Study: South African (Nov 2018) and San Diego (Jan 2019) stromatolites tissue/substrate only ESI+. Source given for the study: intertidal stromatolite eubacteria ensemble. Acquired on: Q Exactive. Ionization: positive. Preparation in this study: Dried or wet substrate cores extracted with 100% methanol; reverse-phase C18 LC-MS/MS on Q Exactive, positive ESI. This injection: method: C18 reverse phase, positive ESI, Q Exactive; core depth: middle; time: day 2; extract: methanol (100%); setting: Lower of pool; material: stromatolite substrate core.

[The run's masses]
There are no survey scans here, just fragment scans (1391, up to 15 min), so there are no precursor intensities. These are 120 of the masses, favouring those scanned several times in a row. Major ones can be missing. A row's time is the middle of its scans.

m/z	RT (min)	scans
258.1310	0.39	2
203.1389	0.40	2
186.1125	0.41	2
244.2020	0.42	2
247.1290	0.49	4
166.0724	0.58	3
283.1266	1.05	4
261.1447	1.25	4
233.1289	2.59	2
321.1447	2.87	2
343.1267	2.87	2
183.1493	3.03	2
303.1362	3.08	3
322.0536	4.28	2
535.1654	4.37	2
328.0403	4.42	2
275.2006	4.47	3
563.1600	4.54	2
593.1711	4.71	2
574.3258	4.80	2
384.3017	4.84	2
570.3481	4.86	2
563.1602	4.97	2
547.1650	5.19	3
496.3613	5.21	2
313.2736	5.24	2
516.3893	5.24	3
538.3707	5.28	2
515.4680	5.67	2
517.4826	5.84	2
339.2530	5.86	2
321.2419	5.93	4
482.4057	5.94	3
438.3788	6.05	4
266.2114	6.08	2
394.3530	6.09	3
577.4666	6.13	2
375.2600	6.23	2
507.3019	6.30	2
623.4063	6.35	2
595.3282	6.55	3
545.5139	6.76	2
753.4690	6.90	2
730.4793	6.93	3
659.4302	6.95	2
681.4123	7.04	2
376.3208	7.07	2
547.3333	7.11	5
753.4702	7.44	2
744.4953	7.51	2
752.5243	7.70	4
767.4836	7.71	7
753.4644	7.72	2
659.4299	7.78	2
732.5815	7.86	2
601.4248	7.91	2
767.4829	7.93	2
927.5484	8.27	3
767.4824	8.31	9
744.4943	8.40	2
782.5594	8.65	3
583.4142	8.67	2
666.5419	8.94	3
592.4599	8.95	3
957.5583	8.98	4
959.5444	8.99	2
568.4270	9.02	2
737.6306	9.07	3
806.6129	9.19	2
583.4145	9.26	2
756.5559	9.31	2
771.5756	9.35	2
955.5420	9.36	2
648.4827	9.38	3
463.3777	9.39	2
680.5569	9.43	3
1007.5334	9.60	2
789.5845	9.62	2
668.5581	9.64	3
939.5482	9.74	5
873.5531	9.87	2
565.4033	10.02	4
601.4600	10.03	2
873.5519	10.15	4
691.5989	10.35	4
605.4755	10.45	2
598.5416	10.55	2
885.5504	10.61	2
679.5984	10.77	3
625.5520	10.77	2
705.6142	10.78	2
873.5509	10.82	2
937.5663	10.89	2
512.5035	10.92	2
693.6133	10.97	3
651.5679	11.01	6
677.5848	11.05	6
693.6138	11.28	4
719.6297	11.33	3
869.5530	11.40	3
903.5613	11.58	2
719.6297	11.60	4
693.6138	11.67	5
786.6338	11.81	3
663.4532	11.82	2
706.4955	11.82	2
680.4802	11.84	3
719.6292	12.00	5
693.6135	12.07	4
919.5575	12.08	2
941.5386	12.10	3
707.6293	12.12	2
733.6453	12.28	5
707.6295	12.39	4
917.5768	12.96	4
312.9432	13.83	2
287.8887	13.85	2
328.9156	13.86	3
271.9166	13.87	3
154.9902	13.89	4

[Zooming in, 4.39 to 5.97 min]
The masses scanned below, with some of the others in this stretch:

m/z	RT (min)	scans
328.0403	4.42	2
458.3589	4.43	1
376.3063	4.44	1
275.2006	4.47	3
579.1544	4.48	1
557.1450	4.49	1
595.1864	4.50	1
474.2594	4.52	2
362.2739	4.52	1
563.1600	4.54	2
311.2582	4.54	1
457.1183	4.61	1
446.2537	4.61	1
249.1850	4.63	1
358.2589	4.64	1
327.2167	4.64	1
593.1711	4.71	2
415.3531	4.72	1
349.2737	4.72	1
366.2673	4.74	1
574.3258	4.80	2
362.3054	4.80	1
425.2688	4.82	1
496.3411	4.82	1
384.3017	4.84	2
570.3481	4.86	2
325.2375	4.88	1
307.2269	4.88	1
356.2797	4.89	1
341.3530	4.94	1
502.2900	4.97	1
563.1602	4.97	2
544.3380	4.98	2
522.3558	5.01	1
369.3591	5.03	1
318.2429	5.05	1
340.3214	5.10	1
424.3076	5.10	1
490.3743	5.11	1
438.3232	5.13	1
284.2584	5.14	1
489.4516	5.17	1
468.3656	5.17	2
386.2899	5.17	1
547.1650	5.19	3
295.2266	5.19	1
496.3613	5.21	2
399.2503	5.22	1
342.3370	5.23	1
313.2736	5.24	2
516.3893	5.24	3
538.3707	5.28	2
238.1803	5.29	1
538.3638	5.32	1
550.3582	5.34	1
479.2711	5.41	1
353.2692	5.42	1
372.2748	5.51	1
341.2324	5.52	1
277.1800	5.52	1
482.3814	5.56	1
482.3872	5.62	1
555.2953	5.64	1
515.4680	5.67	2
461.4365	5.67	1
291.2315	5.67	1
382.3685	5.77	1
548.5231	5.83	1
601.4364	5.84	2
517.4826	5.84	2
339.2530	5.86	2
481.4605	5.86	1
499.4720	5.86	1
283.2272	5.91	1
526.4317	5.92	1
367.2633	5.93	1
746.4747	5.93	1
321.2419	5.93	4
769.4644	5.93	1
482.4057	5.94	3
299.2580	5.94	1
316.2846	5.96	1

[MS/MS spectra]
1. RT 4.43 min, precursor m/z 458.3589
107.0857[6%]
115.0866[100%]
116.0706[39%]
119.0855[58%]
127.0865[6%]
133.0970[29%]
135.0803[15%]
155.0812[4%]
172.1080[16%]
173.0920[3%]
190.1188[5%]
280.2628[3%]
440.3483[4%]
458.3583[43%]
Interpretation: C24H48N3O5+; most likely C24H47N3O5 as [M+H]+. No structure assigned. Class: Carboxylic acids and derivatives.
Candidates for C24H47N3O5 [M+H]+, with the chance of each: CCCCCCCCCCCCCCC(O)CC(=O)NCC(=O)NC(CCCN)C(=O)O (in silico), p=22%; something else, p=78%
Assigned peaks: m/z 107.0857 C8H11+; m/z 115.0866 C5H11N2O+; m/z 116.0706 C5H10NO2+; m/z 119.0855 C9H11+; m/z 127.0865 C6H11N2O+; m/z 133.0970 C5H13N2O2+; m/z 135.0803 C9H11O+; m/z 172.1080 C7H14N3O2+; m/z 190.1188 C7H16N3O3+; m/z 440.3483 C24H46N3O4+ (loss of H2O); m/z 458.3583 precursor

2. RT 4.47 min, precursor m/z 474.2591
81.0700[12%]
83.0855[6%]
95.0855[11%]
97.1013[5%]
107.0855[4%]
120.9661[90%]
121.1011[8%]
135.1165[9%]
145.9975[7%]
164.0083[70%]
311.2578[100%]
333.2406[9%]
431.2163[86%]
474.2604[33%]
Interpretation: C21H42NNaO7P+; most likely C21H42NO7P as [M+Na]+. No structure assigned.
Assigned peaks: m/z 81.0700 C6H9+; m/z 83.0855 C6H11+; m/z 95.0855 C7H11+; m/z 97.1013 C7H13+; m/z 107.0855 C8H11+; m/z 121.1011 C9H13+; m/z 135.1165 C10H15+; m/z 145.9975 C2H6NNaO3P+; m/z 164.0083 C2H8NNaO4P+; m/z 311.2578 C19H35O3+ (loss of C2H7NNaO4P); m/z 333.2406 C19H34NaO3+ (loss of C2H8NO4P); m/z 431.2163 C19H37NaO7P+ (loss of C2H5N); m/z 474.2604 precursor

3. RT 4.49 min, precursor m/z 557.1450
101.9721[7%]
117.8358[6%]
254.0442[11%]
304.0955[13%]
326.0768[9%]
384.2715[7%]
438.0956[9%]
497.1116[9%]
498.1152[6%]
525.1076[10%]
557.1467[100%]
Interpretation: Ion formula probably C35H22N2NaO4+. Another ion of the same compound would help confirm this.

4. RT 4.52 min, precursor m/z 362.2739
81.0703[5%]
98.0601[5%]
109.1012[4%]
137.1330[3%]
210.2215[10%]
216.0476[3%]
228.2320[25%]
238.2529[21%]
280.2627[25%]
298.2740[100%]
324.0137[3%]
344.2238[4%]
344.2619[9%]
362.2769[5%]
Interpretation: C19H40NO3S+; most likely C19H39NO3S as [M+H]+. No structure assigned. Class: Carboxylic acids and derivatives.
Assigned peaks: m/z 81.0703 C6H9+; m/z 98.0601 C5H8NO+; m/z 210.2215 C14H28N+ (loss of C5H12O3S); m/z 228.2320 C14H30NO+ (loss of C5H10O2S); m/z 238.2529 C16H32N+ (loss of C3H8O3S); m/z 280.2627 C18H34NO+; m/z 298.2740 C18H36NO2+ (loss of CH4OS); m/z 344.2619 C19H38NO2S+ (loss of H2O)

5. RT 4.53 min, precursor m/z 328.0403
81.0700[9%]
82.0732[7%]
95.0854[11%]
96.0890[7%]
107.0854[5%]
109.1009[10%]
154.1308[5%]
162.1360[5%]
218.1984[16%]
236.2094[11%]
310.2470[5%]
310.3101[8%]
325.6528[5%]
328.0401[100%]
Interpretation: The ion is C18H11NNaO2S+. Another ion of the same compound would help confirm this.

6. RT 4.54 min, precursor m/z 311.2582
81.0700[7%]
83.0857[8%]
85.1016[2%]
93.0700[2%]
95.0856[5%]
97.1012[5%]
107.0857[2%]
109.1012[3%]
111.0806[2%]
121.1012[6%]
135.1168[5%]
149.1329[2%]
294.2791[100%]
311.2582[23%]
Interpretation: The ion is C19H35O3+. Much of the strong signal is not assigned to this ion.

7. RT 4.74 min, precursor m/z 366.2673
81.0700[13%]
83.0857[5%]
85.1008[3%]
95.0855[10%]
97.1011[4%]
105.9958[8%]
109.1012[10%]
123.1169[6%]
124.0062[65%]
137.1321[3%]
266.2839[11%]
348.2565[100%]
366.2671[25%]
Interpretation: C18H40NO4S+; most likely C18H39NO4S as [M+H]+. No structure assigned. Class: Organic sulfonic acids and derivatives.
Candidates for C18H39NO4S [M+H]+, with the chance of each: 2-amino-3-hydroxy-octadecane-1-sulfonate, CCCCCCCCCCCCCCCC(O)C(N)CS(=O)(=O)O, p=49%; something else, p=51%
Assigned peaks: m/z 81.0700 C6H9+; m/z 83.0857 C6H11+; m/z 95.0855 C7H11+; m/z 105.9958 C2H4NO2S+; m/z 109.1012 C8H13+; m/z 123.1169 C9H15+; m/z 124.0062 C2H6NO3S+; m/z 266.2839 C18H36N+; m/z 348.2565 C18H38NO3S+ (loss of H2O); m/z 366.2671 precursor

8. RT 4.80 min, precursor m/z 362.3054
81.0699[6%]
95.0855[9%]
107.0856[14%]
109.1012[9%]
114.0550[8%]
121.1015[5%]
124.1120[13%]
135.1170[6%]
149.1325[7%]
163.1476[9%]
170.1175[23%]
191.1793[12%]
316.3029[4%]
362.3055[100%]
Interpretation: The ion is C23H40NO2+.
Assigned peaks: m/z 81.0699 C6H9+; m/z 95.0855 C7H11+; m/z 107.0856 C8H11+; m/z 109.1012 C8H13+; m/z 114.0550 C5H8NO2+; m/z 121.1015 C9H13+; m/z 124.1120 C8H14N+; m/z 135.1170 C10H15+; m/z 149.1325 C11H17+; m/z 163.1476 C12H19+ (loss of C11H21NO2); m/z 170.1175 C9H16NO2+ (loss of C14H24); m/z 191.1793 C14H23+ (loss of C9H17NO2); m/z 362.3055 precursor

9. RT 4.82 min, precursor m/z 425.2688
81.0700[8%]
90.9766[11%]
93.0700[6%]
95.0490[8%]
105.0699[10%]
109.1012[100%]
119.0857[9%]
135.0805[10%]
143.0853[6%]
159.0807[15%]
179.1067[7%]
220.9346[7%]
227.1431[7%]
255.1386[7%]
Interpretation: The ion is C27H37O4+.
Assigned peaks: m/z 81.0700 C6H9+; m/z 93.0700 C7H9+; m/z 95.0490 C6H7O+; m/z 105.0699 C8H9+; m/z 109.1012 C8H13+; m/z 119.0857 C9H11+; m/z 135.0805 C9H11O+; m/z 143.0853 C11H11+; m/z 159.0807 C11H11O+; m/z 179.1067 C11H15O2+; m/z 227.1431 C16H19O+ (loss of C11H18O3); m/z 255.1386 C17H19O2+ (loss of C10H18O2)

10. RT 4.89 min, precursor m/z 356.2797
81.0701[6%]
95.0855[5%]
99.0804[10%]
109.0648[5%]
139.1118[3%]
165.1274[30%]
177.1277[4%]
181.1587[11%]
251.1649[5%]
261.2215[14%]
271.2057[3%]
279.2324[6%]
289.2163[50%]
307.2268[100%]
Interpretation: The ion is C20H38NO4+.
Assigned peaks: m/z 81.0701 C6H9+; m/z 95.0855 C7H11+; m/z 99.0804 C6H11O+; m/z 109.0648 C7H9O+; m/z 165.1274 C11H17O+ (loss of C9H21NO3); m/z 181.1587 C12H21O+ (loss of C8H17NO3); m/z 261.2215 C18H29O+; m/z 279.2324 C18H31O2+ (loss of C2H7NO2); m/z 289.2163 C19H29O2+; m/z 307.2268 C19H31O3+

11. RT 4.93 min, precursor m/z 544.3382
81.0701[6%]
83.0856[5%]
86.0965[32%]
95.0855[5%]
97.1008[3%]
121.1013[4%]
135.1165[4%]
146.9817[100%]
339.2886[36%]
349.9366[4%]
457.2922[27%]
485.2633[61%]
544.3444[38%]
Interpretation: C26H52NNaO7P+; most likely C26H52NO7P as [M+Na]+. No structure assigned. Class: Glycerophospholipids.
Assigned peaks: m/z 81.0701 C6H9+; m/z 83.0856 C6H11+; m/z 86.0965 C5H12N+; m/z 95.0855 C7H11+; m/z 121.1013 C9H13+; m/z 146.9817 C2H5NaO4P+; m/z 485.2633 C23H43NaO7P+ (loss of C3H9N)

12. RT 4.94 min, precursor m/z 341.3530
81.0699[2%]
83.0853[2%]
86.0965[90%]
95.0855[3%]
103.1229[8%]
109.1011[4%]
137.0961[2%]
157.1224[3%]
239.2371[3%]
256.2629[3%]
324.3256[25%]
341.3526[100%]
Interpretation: C21H45N2O+; most likely C21H44N2O as [M+H]+. No structure assigned.
Candidates for C21H44N2O [M+H]+, with the chance of each: N-(5-aminopentyl)hexadecanamide, CCCCCCCCCCCCCCCC(=O)NCCCCCN (in silico), p=11%; something else, p=89%
Assigned peaks: m/z 86.0965 C5H12N+; m/z 103.1229 C5H15N2+; m/z 324.3256 C21H42NO+ (loss of NH3); m/z 341.3526 precursor

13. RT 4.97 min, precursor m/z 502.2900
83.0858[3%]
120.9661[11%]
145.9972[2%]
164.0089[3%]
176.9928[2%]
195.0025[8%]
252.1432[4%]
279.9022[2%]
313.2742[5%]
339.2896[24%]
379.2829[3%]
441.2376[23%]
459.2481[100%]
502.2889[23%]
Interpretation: [M+Na]+ of LPE 18:1, C23H46NO7P; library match, given at the level the spectrum supports. Compound class: lysophosphatidylethanolamine.
Assigned peaks: m/z 145.9972 C2H6NNaO3P+; m/z 164.0089 C2H8NNaO4P+; m/z 176.9928 C3H7NaO5P+; m/z 195.0025 C3H9NaO6P+; m/z 339.2896 C21H39O3+ (loss of C2H7NNaO4P); m/z 379.2829 C21H40NaO4+ (loss of C2H6NO3P); m/z 441.2376 C21H39NaO6P+ (loss of C2H7NO); m/z 459.2481 C21H41NaO7P+ (loss of C2H5N); m/z 502.2889 precursor

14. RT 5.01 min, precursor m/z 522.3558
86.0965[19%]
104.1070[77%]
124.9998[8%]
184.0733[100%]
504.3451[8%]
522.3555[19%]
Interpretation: Elutes with scan 11, and together they fit one molecule, C26H52NO7P, as [M+Na]+ there and [M+H]+ here. [M+H]+ of LPC 18:1, C26H52NO7P (rule-based lipid annotation). The chain is known only by its carbons and double bonds.
Assigned peaks: m/z 86.0965 C5H12N+; m/z 104.1070 C5H14NO+; m/z 124.9998 C2H6O4P+; m/z 184.0733 C5H15NO4P+; m/z 504.3451 C26H51NO6P+ (loss of H2O); m/z 522.3555 precursor

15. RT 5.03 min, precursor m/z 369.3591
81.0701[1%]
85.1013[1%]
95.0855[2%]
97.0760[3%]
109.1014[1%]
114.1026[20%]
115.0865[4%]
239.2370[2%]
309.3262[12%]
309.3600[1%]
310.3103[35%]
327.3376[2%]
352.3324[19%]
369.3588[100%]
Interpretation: C21H44N4O, [M+H]+, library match (level 2). SMILES CCCCCCCCCCCCCCCC(=O)NCCCCN=C(N)N Branching and double-bond position are not determined by this spectrum.
Assigned peaks: m/z 95.0855 C7H11+; m/z 97.0760 C5H9N2+; m/z 114.1026 C5H12N3+; m/z 115.0865 C5H11N2O+; m/z 239.2370 C16H31O+ (loss of C5H14N4); m/z 309.3262 C20H41N2+ (loss of CH4N2O); m/z 310.3103 C20H40NO+ (loss of CH5N3); m/z 327.3376 C20H43N2O+ (loss of CH2N2); m/z 352.3324 C21H42N3O+ (loss of NH3); m/z 369.3588 precursor

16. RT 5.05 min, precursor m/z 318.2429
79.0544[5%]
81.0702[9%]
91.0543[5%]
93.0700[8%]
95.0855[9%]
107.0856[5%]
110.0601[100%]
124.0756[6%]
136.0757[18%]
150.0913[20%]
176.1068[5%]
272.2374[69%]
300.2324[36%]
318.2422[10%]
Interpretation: C20H32NO2+; most likely C20H31NO2 as [M+H]+. No structure assigned.
Assigned peaks: m/z 79.0544 C6H7+; m/z 81.0702 C6H9+; m/z 91.0543 C7H7+; m/z 93.0700 C7H9+; m/z 95.0855 C7H11+; m/z 107.0856 C8H11+; m/z 110.0601 C6H8NO+; m/z 124.0756 C7H10NO+ (loss of C13H22O); m/z 136.0757 C8H10NO+ (loss of C12H22O); m/z 150.0913 C9H12NO+ (loss of C11H20O); m/z 176.1068 C11H14NO+ (loss of C9H18O); m/z 272.2374 C19H30N+ (loss of CH2O2); m/z 300.2324 C20H30NO+ (loss of H2O); m/z 318.2422 precursor

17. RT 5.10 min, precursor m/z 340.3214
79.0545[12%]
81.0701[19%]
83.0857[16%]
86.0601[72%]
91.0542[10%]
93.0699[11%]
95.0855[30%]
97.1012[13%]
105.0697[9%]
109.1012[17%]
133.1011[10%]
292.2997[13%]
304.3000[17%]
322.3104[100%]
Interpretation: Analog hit: SPB 17:1;O2 | [M+H]+ | delta +54.0470 | +C4H6. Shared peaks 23, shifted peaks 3. That gives C21H41NO2 ([M+H]+). The link is tentative.
Assigned peaks: m/z 79.0545 C6H7+; m/z 81.0701 C6H9+; m/z 83.0857 C6H11+; m/z 86.0601 C4H8NO+; m/z 91.0542 C7H7+; m/z 93.0699 C7H9+; m/z 95.0855 C7H11+; m/z 97.1012 C7H13+; m/z 105.0697 C8H9+; m/z 109.1012 C8H13+; m/z 133.1011 C10H13+; m/z 292.2997 C20H38N+ (loss of CH4O2); m/z 304.3000 C21H38N+ (loss of 2 H2O); m/z 322.3104 C21H40NO+ (loss of H2O)

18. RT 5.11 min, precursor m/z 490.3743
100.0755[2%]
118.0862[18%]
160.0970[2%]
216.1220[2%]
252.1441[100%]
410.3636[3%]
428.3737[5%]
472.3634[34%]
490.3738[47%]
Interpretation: Ion formula probably C26H52NO7+.
Assigned peaks: m/z 118.0862 C5H12NO2+; m/z 252.1441 C10H22NO6+; m/z 428.3737 C25H50NO4+ (loss of CH2O3); m/z 472.3634 C26H50NO6+ (loss of H2O); m/z 490.3738 precursor

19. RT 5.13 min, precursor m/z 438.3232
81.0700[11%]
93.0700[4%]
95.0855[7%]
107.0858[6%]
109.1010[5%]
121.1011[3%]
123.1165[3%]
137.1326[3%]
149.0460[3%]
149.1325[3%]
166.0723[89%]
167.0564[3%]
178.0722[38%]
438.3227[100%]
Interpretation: C26H40N5O+; most likely C26H39N5O as [M+H]+. No structure assigned. Class: Prenol lipids.
Candidates for C26H39N5O [M+H]+, with the chance of each: C=C1CCC2C(C)(C)CCCC2(C)C1CCC(C)=CCn1c(=O)n(C)c2ncnc(N)c21, p=14%; CC(=CCn1c(=O)n(C)c2ncnc(N)c21)CCC1(C)C(C)CCC2(C)C(C)=CCCC21, p=9%; C=C1CCC2C(C)(C)CCCC2(C)C1CCC(C)=CCn1c[n+](C)c2ncnc(N[O-])c21, p=4%; something else, p=73%
Assigned peaks: m/z 81.0700 C6H9+; m/z 93.0700 C7H9+; m/z 95.0855 C7H11+; m/z 107.0858 C8H11+; m/z 109.1010 C8H13+; m/z 166.0723 C6H8N5O+; m/z 178.0722 C7H8N5O+; m/z 438.3227 precursor

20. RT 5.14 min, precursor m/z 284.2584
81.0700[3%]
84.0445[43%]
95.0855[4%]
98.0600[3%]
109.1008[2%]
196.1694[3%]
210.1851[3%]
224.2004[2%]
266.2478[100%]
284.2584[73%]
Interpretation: C17H34NO2+; most likely C17H33NO2 as [M+H]+. No structure assigned.
Assigned peaks: m/z 84.0445 C4H6NO+; m/z 95.0855 C7H11+ (loss of C10H23NO2); m/z 266.2478 C17H32NO+ (loss of H2O); m/z 284.2584 precursor

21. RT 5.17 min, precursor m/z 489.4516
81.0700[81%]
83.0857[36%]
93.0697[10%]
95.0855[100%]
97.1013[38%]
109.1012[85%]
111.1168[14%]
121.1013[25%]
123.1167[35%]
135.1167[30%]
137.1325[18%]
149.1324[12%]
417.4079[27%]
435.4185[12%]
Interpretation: C29H61O5+; most likely C29H60O5 as [M+H]+. No structure assigned. Class: Fatty Acyls.
Assigned peaks: m/z 81.0700 C6H9+; m/z 83.0857 C6H11+; m/z 93.0697 C7H9+; m/z 95.0855 C7H11+; m/z 97.1013 C7H13+; m/z 109.1012 C8H13+; m/z 111.1168 C8H15+; m/z 121.1013 C9H13+; m/z 123.1167 C9H15+; m/z 135.1167 C10H15+; m/z 137.1325 C10H17+; m/z 149.1324 C11H17+; m/z 417.4079 C29H53O+; m/z 435.4185 C29H55O2+ (loss of 3 H2O)

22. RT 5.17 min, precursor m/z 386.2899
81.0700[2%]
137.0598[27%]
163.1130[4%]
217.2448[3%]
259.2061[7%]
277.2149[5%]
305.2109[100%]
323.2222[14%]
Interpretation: Ion formula probably C21H40NO5+.
Candidates for C21H36O5 [M+NH4]+, with the chance of each: CCOC1(CCCCCCCCCCCCC(=O)O)OC(=O)C(C)=C1C, p=15%; COC(=O)CCCCCCCCCCCCC1(OC)OC(=O)C(C)=C1C (in silico), p=9%; CCOC(=O)CCCCCCCCCCCCC1(O)OC(=O)C(C)=C1C, p=5%; something else, p=71%
Assigned peaks: m/z 137.0598 C8H9O2+; m/z 259.2061 C18H27O+; m/z 277.2149 C18H29O2+; m/z 305.2109 C19H29O3+; m/z 323.2222 C19H31O4+

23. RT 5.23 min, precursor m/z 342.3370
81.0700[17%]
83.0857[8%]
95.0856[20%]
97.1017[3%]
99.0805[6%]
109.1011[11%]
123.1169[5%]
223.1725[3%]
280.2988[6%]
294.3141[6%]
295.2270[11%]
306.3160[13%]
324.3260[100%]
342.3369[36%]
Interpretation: C21H44NO2+; most likely C21H43NO2 as [M+H]+. No structure assigned.
Assigned peaks: m/z 81.0700 C6H9+; m/z 83.0857 C6H11+; m/z 95.0856 C7H11+; m/z 99.0805 C6H11O+; m/z 109.1011 C8H13+; m/z 123.1169 C9H15+; m/z 280.2988 C19H38N+ (loss of C2H6O2); m/z 294.3141 C20H40N+ (loss of CH4O2); m/z 306.3160 C21H40N+ (loss of 2 H2O); m/z 324.3260 C21H42NO+ (loss of H2O); m/z 342.3369 precursor

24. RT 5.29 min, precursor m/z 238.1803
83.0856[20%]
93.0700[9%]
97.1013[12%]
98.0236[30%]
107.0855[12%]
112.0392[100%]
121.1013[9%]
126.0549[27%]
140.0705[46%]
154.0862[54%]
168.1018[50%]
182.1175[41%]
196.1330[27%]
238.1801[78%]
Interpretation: The ion is C14H24NO2+.
Assigned peaks: m/z 83.0856 C6H11+ (loss of C8H13NO2); m/z 93.0700 C7H9+ (loss of C7H15NO2); m/z 97.1013 C7H13+ (loss of C7H11NO2); m/z 98.0236 C4H4NO2+ (loss of C10H20); m/z 107.0855 C8H11+ (loss of C6H13NO2); m/z 112.0392 C5H6NO2+ (loss of C9H18); m/z 121.1013 C9H13+ (loss of C5H11NO2); m/z 126.0549 C6H8NO2+ (loss of C8H16); m/z 140.0705 C7H10NO2+ (loss of C7H14); m/z 154.0862 C8H12NO2+ (loss of C6H12); m/z 168.1018 C9H14NO2+ (loss of C5H10); m/z 182.1175 C10H16NO2+ (loss of C4H8); m/z 196.1330 C11H18NO2+ (loss of C3H6); m/z 238.1801 precursor

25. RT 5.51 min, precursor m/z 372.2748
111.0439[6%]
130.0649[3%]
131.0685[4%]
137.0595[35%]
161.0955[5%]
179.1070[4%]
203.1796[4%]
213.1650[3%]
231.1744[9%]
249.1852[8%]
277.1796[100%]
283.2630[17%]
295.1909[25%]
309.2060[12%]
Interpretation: Ion formula probably C20H38NO5+.
Assigned peaks: m/z 111.0439 C6H7O2+; m/z 137.0595 C8H9O2+; m/z 161.0955 C11H13O+; m/z 203.1796 C15H23+; m/z 277.1796 C17H25O3+; m/z 283.2630 C18H35O2+ (loss of C2H3NO3); m/z 295.1909 C17H27O4+; m/z 309.2060 C18H29O4+

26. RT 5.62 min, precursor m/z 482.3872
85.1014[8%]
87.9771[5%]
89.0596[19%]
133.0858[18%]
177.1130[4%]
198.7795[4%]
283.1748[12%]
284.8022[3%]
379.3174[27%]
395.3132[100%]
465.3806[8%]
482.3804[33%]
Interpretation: Fragments with one fitting formula: 89.0596 C4H9O2+, 85.1014 C6H13+. Often a marker: 89.0596 (polyethylene glycol unit); isomers are possible.

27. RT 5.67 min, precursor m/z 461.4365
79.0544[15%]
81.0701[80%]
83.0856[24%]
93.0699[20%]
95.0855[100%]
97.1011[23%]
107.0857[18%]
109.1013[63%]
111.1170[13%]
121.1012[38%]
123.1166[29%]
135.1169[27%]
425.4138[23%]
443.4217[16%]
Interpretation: The ion is C31H57O2+.
Assigned peaks: m/z 79.0544 C6H7+; m/z 81.0701 C6H9+; m/z 83.0856 C6H11+; m/z 93.0699 C7H9+; m/z 95.0855 C7H11+; m/z 97.1011 C7H13+; m/z 107.0857 C8H11+; m/z 109.1013 C8H13+; m/z 111.1170 C8H15+; m/z 121.1012 C9H13+; m/z 123.1166 C9H15+; m/z 135.1169 C10H15+; m/z 425.4138 C31H53+ (loss of 2 H2O)

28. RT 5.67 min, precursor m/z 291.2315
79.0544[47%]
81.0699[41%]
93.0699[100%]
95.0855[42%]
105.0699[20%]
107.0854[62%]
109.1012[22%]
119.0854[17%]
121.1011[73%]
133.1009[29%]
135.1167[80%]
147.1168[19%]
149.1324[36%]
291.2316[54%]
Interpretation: The ion is C19H31O2+. Class: Fatty Acyls.
Assigned peaks: m/z 79.0544 C6H7+; m/z 81.0699 C6H9+; m/z 93.0699 C7H9+ (loss of C12H22O2); m/z 95.0855 C7H11+ (loss of C12H20O2); m/z 105.0699 C8H9+ (loss of C11H22O2); m/z 107.0854 C8H11+ (loss of C11H20O2); m/z 109.1012 C8H13+ (loss of C11H18O2); m/z 119.0854 C9H11+ (loss of C10H20O2); m/z 121.1011 C9H13+ (loss of C10H18O2); m/z 133.1009 C10H13+ (loss of C9H18O2); m/z 135.1167 C10H15+ (loss of C9H16O2); m/z 147.1168 C11H15+ (loss of C8H16O2); m/z 149.1324 C11H17+ (loss of C8H14O2); m/z 291.2316 precursor

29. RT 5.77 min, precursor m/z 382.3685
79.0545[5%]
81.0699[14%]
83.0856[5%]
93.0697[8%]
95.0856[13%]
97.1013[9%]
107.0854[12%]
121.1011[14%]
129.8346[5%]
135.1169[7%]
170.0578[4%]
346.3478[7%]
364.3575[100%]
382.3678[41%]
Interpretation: C24H48NO2+; most likely C24H47NO2 as [M+H]+. No structure assigned. Class: Fatty Acyls.
Assigned peaks: m/z 79.0545 C6H7+; m/z 81.0699 C6H9+; m/z 83.0856 C6H11+; m/z 93.0697 C7H9+; m/z 95.0856 C7H11+; m/z 97.1013 C7H13+; m/z 107.0854 C8H11+; m/z 121.1011 C9H13+; m/z 135.1169 C10H15+; m/z 346.3478 C24H44N+ (loss of 2 H2O); m/z 364.3575 C24H46NO+ (loss of H2O); m/z 382.3678 precursor

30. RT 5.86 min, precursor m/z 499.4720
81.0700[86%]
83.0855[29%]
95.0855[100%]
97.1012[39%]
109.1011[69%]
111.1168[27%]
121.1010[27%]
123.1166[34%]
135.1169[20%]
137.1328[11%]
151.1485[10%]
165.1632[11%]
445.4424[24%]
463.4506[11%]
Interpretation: The ion is C31H63O4+.
Assigned peaks: m/z 81.0700 C6H9+; m/z 83.0855 C6H11+; m/z 95.0855 C7H11+; m/z 97.1012 C7H13+; m/z 109.1011 C8H13+; m/z 111.1168 C8H15+; m/z 121.1010 C9H13+; m/z 123.1166 C9H15+; m/z 135.1169 C10H15+; m/z 137.1328 C10H17+; m/z 151.1485 C11H19+; m/z 165.1632 C12H21+; m/z 445.4424 C31H57O+ (loss of 3 H2O); m/z 463.4506 C31H59O2+ (loss of 2 H2O)

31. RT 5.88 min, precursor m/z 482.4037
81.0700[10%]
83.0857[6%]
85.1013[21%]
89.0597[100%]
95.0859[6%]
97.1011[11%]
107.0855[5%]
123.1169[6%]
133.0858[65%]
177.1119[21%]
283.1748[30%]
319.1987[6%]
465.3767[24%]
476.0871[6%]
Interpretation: C25H56NO7+; most likely C25H52O7 as [M+NH4]+. No structure assigned. Class: Organooxygen compounds.
Assigned peaks: m/z 81.0700 C6H9+; m/z 83.0857 C6H11+; m/z 85.1013 C6H13+; m/z 95.0859 C7H11+; m/z 97.1011 C7H13+; m/z 107.0855 C8H11+; m/z 123.1169 C9H15+; m/z 283.1748 C12H27O7+ (loss of C13H29N); m/z 465.3767 C25H53O7+ (loss of NH3)

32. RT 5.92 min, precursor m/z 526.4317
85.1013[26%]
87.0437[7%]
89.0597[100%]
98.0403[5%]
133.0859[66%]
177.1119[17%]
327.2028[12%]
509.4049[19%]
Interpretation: C27H60NO8+; most likely C27H56O8 as [M+NH4]+. No structure assigned. Class: Organooxygen compounds.
Candidates for C27H56O8 [M+NH4]+, with the chance of each: CCCCCCCCCCCCCOCCOCCOCCOCCOCCOCCOCCO, p=19%; CCCCCCCCCCCC(C)OCCOCCOCCOCCOCCOCCOCCO (in silico), p=10%; something else, p=71%
Assigned peaks: m/z 85.1013 C6H13+; m/z 87.0437 C4H7O2+; m/z 327.2028 C14H31O8+ (loss of C13H29N); m/z 509.4049 C27H57O8+ (loss of NH3)

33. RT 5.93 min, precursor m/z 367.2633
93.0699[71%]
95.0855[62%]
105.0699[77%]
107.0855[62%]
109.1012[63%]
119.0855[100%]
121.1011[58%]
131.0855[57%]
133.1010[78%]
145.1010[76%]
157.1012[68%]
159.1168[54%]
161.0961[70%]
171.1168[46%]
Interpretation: The ion is C25H35O2+.
Candidates, with the chance of each: CC(C=O)=CC=CC=C(C)C=CC=C(C)C=CC1C(C)=CC(O)CC1(C)C as [M+H]+, p=19%; CC(C=O)=CC=CC=C(C)C=CC=C(C)C=CC1(O)C(C)(C)CCCC1(C)O as [M+H-H2O]+, p=8%; something else, p=73%
Assigned peaks: m/z 93.0699 C7H9+; m/z 95.0855 C7H11+; m/z 105.0699 C8H9+; m/z 107.0855 C8H11+; m/z 109.1012 C8H13+; m/z 119.0855 C9H11+; m/z 121.1011 C9H13+; m/z 131.0855 C10H11+; m/z 133.1010 C10H13+; m/z 145.1010 C11H13+; m/z 157.1012 C12H13+; m/z 159.1168 C12H15+; m/z 161.0961 C11H13O+; m/z 171.1168 C13H15+ (loss of C12H20O2)

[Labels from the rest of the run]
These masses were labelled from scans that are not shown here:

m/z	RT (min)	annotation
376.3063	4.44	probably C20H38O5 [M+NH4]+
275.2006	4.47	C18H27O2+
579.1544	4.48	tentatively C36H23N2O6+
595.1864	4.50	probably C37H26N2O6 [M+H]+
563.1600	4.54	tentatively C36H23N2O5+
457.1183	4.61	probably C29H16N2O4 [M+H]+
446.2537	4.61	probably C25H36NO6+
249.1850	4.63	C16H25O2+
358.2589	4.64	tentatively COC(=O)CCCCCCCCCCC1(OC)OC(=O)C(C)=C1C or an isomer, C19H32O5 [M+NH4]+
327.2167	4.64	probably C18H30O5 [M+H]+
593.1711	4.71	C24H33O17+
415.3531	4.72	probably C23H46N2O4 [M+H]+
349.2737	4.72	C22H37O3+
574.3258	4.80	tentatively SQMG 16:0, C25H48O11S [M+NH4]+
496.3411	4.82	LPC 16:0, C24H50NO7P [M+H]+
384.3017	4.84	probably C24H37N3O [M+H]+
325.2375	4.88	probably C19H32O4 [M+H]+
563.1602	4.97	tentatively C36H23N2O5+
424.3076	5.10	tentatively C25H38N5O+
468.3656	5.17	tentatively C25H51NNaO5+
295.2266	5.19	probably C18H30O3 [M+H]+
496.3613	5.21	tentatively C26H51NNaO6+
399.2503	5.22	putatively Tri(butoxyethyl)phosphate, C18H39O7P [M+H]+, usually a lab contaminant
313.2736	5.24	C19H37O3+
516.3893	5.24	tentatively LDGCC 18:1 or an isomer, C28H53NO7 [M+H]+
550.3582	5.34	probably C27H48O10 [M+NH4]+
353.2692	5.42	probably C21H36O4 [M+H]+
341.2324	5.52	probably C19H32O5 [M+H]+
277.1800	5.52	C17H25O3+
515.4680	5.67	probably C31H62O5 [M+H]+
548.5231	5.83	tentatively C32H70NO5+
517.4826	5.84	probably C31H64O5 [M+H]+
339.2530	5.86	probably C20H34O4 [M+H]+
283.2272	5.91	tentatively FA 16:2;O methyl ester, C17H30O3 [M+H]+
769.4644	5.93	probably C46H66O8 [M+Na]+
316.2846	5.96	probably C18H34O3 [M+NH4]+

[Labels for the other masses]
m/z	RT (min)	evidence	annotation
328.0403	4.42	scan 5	probably C18H11NNaO2S+
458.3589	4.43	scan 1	probably C24H47N3O5 [M+H]+
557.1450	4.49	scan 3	tentatively C35H22N2NaO4+
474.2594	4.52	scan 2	probably C21H42NO7P [M+Na]+
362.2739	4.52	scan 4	probably C19H39NO3S [M+H]+
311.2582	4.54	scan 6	probably C19H35O3+ (the spectrum may be mixed)
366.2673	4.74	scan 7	probably C18H39NO4S [M+H]+
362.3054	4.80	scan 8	C23H40NO2+
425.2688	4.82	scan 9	C27H37O4+
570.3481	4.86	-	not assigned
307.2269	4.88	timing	probably [M+H-H2O]+ of the molecule that gives 325.2375 (C19H32O4)
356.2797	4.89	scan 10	C20H38NO4+
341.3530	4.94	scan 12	probably C21H44N2O [M+H]+
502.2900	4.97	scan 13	putatively LPE 18:1, C23H46NO7P [M+Na]+
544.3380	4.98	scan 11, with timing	probably [M+Na]+ of the molecule that gives 522.3558 (LPC 18:1)
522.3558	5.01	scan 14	LPC 18:1, C26H52NO7P [M+H]+
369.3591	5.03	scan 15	putatively CCCCCCCCCCCCCCCC(=O)NCCCCN=C(N)N or an isomer, C21H44N4O [M+H]+
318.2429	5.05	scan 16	probably C20H31NO2 [M+H]+
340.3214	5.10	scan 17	probably C21H41NO2 [M+H]+
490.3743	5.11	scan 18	tentatively C26H52NO7+
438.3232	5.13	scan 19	probably C26H39N5O [M+H]+
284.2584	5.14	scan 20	probably C17H33NO2 [M+H]+
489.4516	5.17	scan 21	probably C29H60O5 [M+H]+
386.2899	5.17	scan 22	tentatively C21H40NO5+
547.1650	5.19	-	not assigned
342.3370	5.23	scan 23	probably C21H43NO2 [M+H]+
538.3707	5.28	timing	probably [M+Na]+ of the molecule that gives 516.3893 (tentatively LDGCC 18:1 or an isomer)
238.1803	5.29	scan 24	C14H24NO2+
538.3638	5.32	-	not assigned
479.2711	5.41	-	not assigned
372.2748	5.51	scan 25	tentatively C20H38NO5+
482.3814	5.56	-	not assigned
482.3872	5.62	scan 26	not assigned
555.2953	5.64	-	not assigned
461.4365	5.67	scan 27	C31H57O2+
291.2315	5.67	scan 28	C19H31O2+
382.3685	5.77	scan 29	probably C24H47NO2 [M+H]+
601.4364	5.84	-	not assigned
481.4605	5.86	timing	probably [M+H-2H2O]+ of the molecule that gives 517.4826 (C31H64O5)
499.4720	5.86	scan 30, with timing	probably [M+H-H2O]+ of the molecule that gives 517.4826 (C31H64O5)
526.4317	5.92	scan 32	probably C27H56O8 [M+NH4]+, in a PEG-type series, so probably a contaminant
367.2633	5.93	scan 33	C25H35O2+
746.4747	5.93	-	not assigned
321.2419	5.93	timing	probably [M+H-H2O]+ of the molecule that gives 339.2530 (C20H34O4)
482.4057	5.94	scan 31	probably C25H52O7 [M+NH4]+, in a PEG-type series, so probably a contaminant
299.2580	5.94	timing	probably [M+H]+ of the molecule that gives 316.2846 (C18H34O3)

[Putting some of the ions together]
- At 4.88 min, 2 masses probably come from one molecule, C19H32O4: 325.2375 [M+H]+ and 307.2269 [M+H-H2O]+.
- At 5.01 min, 2 masses probably come from one molecule, LPC 18:1 (C26H52NO7P): 522.3558 [M+H]+ and 544.3380 [M+Na]+.
- At 5.24 min, 2 masses probably come from one molecule, tentatively LDGCC 18:1 or an isomer (C28H53NO7): 516.3893 [M+H]+ and 538.3707 [M+Na]+.
- At 5.84 min, 3 masses probably come from one molecule, C31H64O5: 517.4826 [M+H]+, 499.4720 [M+H-H2O]+ and 481.4605 [M+H-2H2O]+.
- At 5.86 min, 2 masses probably come from one molecule, C20H34O4: 339.2530 [M+H]+ and 321.2419 [M+H-H2O]+.
- At 5.96 min, 2 masses probably come from one molecule, C18H34O3: 316.2846 [M+NH4]+ and 299.2580 [M+H]+.